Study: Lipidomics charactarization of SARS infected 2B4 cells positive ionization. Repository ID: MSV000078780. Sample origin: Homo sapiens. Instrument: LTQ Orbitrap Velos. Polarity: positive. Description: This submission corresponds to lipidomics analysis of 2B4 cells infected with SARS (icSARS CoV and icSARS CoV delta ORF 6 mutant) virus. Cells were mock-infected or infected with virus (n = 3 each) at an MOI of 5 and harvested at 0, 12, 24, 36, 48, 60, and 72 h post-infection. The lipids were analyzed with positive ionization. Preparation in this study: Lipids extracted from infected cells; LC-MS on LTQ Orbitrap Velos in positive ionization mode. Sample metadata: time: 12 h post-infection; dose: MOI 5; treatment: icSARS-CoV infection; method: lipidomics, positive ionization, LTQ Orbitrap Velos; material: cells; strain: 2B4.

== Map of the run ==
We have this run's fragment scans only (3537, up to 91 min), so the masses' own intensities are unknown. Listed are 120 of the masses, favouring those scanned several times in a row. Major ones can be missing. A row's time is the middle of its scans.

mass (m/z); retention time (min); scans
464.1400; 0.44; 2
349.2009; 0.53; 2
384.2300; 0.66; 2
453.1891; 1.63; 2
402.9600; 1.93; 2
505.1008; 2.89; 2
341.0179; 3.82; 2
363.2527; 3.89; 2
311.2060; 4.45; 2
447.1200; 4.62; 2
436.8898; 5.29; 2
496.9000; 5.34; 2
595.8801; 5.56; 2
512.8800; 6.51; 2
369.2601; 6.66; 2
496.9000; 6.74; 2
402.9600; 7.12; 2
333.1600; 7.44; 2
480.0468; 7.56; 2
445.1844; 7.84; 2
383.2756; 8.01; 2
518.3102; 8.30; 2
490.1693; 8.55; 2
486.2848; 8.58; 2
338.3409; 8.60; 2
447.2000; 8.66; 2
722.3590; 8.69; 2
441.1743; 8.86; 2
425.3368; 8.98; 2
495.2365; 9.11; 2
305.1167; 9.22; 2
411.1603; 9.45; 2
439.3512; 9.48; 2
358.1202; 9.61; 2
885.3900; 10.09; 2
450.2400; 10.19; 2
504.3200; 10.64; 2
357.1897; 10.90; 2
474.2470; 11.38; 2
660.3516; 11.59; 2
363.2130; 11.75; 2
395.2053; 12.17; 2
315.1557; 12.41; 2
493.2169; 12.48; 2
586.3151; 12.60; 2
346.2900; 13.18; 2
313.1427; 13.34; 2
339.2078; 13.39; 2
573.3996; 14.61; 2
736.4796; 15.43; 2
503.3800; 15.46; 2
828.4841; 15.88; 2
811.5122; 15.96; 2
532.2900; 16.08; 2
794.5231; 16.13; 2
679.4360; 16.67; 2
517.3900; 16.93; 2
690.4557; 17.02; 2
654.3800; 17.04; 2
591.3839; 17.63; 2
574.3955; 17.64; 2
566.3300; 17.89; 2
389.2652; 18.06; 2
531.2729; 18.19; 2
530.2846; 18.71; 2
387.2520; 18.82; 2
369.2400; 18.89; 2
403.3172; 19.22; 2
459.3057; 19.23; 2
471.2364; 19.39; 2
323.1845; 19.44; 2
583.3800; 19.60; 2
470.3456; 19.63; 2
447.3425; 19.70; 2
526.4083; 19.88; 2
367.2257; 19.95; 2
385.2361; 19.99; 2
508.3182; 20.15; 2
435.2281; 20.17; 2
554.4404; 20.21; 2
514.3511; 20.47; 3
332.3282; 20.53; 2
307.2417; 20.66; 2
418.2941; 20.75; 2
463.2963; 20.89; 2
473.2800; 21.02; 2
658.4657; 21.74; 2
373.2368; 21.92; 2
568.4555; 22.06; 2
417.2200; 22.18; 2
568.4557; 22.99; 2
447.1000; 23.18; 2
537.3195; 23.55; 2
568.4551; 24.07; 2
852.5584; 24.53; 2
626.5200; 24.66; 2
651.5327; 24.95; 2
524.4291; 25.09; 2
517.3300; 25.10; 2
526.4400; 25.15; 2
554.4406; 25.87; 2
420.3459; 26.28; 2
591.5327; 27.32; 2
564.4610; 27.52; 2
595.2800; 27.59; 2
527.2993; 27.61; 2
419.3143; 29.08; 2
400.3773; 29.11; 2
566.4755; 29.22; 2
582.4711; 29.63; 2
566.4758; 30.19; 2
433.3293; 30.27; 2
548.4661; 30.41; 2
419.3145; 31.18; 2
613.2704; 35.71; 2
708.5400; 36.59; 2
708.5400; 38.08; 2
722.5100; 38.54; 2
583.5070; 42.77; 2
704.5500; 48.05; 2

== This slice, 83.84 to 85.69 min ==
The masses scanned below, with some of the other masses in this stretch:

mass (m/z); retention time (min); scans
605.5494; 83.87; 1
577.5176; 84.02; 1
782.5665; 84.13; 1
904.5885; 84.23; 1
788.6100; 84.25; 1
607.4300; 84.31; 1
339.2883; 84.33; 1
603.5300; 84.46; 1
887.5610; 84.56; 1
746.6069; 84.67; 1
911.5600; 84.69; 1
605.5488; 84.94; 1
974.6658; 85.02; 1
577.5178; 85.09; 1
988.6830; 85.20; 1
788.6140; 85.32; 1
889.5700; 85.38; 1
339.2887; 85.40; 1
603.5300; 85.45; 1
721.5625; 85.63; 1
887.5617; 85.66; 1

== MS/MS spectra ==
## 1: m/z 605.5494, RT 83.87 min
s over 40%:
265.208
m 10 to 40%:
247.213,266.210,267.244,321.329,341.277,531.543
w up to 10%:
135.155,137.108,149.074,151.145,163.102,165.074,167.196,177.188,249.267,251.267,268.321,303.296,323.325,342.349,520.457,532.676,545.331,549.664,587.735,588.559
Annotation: Composition C39H73O4+; not identified further. This scan alone may not settle the call. Much of the strong signal is not assigned to this ion.

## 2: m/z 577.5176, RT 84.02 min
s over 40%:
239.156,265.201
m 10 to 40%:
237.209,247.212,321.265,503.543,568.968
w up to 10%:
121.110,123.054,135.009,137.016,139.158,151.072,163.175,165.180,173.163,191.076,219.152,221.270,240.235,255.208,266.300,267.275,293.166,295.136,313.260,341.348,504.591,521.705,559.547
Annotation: Composition C37H69O4+; not identified further. This scan alone may not settle the call. Much of the strong signal is not assigned to this ion.

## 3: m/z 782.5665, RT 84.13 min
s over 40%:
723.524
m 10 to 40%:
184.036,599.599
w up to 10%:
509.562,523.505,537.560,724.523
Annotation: Best ion formula, uncertain: C44H81NO8P+. This scan alone may not settle the call.

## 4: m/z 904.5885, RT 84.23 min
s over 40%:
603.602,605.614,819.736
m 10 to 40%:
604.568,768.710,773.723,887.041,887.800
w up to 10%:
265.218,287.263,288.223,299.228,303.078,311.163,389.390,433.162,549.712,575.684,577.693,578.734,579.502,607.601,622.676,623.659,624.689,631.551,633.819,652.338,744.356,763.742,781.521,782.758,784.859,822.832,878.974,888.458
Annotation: Best ion formula, uncertain: C47H87NO13P+. Estimated probability 0.57.
Peaks: m/z 604.568 C39H74NO3+; m/z 607.601 C40H79O3+; m/z 631.551 C37H75O7+

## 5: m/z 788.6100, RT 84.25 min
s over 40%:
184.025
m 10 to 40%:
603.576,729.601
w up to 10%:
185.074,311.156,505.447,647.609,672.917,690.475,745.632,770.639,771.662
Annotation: A weak lead: PC 36:1, C44H86NO8P, [M+H]+. This scan alone may not settle the call. Estimated probability 0.51.
Peaks: m/z 184.025 C7H6NO5+; m/z 603.576 C43H73N+•; m/z 647.609 C39H84O4P+

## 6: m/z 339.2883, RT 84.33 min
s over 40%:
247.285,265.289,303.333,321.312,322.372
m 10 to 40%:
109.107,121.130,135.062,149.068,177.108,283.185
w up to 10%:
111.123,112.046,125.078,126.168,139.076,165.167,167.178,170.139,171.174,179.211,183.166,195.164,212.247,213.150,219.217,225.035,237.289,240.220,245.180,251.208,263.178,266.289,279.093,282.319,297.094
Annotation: Best ion formula, uncertain: C21H39O3+. This scan alone may not settle the call. Much of the strong signal is not assigned to this ion.

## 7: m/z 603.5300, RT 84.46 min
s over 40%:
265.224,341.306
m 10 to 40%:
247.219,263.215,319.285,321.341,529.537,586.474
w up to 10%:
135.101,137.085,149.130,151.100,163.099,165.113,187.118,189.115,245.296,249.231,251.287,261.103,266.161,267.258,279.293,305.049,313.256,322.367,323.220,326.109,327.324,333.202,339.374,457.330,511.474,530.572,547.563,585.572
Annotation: Best ion formula, uncertain: C39H71O4+. This scan alone may not settle the call.

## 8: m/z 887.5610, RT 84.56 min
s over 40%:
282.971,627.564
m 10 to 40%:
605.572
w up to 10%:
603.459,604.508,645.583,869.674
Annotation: Likely the lipid PI 38:4 (C47H83O13P, [M+H]+). This scan alone may not settle the call. Estimated probability 0.74.
Peaks: m/z 645.583 C42H77O4+

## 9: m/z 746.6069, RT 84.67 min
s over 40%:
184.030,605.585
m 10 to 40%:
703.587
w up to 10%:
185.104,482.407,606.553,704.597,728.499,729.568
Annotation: Formula candidates: C49H80NO4+ 0.26.

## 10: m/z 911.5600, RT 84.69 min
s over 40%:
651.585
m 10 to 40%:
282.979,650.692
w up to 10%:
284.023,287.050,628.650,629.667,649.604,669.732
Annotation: A weak lead: PI 38:3, C47H85O13P, [M+Na]+. This scan alone may not settle the call. Estimated probability 0.64.

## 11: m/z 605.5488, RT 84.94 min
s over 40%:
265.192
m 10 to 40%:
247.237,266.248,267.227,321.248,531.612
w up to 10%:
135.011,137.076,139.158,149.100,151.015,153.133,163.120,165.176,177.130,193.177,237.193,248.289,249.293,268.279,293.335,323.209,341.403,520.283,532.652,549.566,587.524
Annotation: Composition C39H73O4+; not identified further. This scan alone may not settle the call. Much of the strong signal is not assigned to this ion.

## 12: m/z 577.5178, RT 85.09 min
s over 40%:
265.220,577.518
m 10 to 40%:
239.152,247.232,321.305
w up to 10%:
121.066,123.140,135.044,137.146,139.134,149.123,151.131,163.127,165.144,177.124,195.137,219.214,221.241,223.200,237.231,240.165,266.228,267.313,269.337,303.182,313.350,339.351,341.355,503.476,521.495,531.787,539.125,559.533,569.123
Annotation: Best ion formula, uncertain: C37H69O4+. This scan alone may not settle the call. Much of the strong signal is not assigned to this ion.

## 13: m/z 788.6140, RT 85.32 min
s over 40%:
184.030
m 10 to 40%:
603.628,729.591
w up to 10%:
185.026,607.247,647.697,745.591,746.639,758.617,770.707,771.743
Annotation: Ion C44H87NO8P+, likely [M+H]+ of C44H86NO8P; structure open. This scan alone may not settle the call. Estimated probability 0.76.

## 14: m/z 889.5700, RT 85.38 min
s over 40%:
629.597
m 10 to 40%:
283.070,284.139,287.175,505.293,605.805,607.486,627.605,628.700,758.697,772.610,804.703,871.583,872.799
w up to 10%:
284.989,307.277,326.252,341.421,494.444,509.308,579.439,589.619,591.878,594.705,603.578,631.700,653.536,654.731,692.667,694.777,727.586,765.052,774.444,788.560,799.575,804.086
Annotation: Best ion formula, uncertain: C47H84O13P+. The selected precursor is its M+2 isotope peak.

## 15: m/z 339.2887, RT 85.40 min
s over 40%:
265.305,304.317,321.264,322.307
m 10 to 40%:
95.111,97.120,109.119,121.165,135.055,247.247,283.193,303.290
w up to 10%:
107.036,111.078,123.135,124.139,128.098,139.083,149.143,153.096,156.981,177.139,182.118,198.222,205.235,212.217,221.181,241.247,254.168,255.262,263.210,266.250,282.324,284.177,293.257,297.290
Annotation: Composition C21H39O3+; not identified further. This scan alone may not settle the call. Much of the strong signal is not assigned to this ion.

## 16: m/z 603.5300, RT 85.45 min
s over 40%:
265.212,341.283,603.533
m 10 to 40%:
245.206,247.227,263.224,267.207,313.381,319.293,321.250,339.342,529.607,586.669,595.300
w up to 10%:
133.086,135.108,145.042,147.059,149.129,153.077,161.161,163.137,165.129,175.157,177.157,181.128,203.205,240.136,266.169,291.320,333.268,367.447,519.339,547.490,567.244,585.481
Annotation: Best ion formula, uncertain: C39H71O4+. This scan alone may not settle the call. Much of the strong signal is not assigned to this ion.

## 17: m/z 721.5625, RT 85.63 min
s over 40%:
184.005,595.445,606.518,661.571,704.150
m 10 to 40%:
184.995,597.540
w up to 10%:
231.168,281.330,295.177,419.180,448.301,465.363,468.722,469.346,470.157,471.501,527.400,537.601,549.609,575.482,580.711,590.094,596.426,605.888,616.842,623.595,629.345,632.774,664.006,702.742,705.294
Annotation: A weak lead: SM 37:4;O2, C42H79N2O6P, [M+H-H2O]+. This scan alone may not settle the call. Estimated probability 0.67.
Peaks: m/z 469.346 C27H50O4P+; m/z 595.445 C35H64O5P+

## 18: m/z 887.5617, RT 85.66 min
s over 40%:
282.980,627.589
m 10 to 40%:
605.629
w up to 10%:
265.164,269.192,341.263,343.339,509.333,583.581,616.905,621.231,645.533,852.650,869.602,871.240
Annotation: A weak lead: PI 38:4, C47H83O13P, [M+H]+. This scan alone may not settle the call. Estimated probability 0.66.

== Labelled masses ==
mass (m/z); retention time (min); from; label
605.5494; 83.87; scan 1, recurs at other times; probably C39H73O4+ (the spectrum may be mixed) (perhaps background, or a peak's tail)
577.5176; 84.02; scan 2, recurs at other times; probably C37H69O4+ (the spectrum may be mixed) (perhaps background, or a peak's tail)
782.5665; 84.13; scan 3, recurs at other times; tentatively C44H81NO8P+ (perhaps background, or a peak's tail)
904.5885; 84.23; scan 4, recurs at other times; tentatively C47H87NO13P+ (perhaps background, or a peak's tail)
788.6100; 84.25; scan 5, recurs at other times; tentatively PC 36:1, C44H86NO8P [M+H]+ (perhaps background, or a peak's tail)
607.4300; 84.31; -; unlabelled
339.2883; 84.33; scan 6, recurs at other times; tentatively C21H39O3+ (the spectrum may be mixed) (perhaps background, or a peak's tail)
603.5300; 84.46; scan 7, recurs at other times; tentatively C39H71O4+ (perhaps background, or a peak's tail)
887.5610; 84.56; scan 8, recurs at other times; likely PI 38:4, C47H83O13P [M+H]+ (perhaps background, or a peak's tail)
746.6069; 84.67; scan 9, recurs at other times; unlabelled (perhaps background, or a peak's tail)
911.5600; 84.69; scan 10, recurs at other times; tentatively PI 38:3, C47H85O13P [M+Na]+ (perhaps background, or a peak's tail)
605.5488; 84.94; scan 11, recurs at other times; probably C39H73O4+ (the spectrum may be mixed) (perhaps background, or a peak's tail)
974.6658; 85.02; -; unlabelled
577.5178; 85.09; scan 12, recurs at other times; tentatively C37H69O4+ (the spectrum may be mixed) (perhaps background, or a peak's tail)
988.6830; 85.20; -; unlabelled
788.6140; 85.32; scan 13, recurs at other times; probably C44H86NO8P [M+H]+ (perhaps background, or a peak's tail)
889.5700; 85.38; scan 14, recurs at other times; perhaps an isotope peak of C47H84O13P+ (perhaps background, or a peak's tail)
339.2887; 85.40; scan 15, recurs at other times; probably C21H39O3+ (the spectrum may be mixed) (perhaps background, or a peak's tail)
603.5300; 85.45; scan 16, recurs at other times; tentatively C39H71O4+ (the spectrum may be mixed) (perhaps background, or a peak's tail)
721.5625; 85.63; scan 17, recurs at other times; tentatively SM 37:4;O2, C42H79N2O6P [M+H-H2O]+ (perhaps background, or a peak's tail)
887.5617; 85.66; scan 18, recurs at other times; tentatively PI 38:4, C47H83O13P [M+H]+ (perhaps background, or a peak's tail)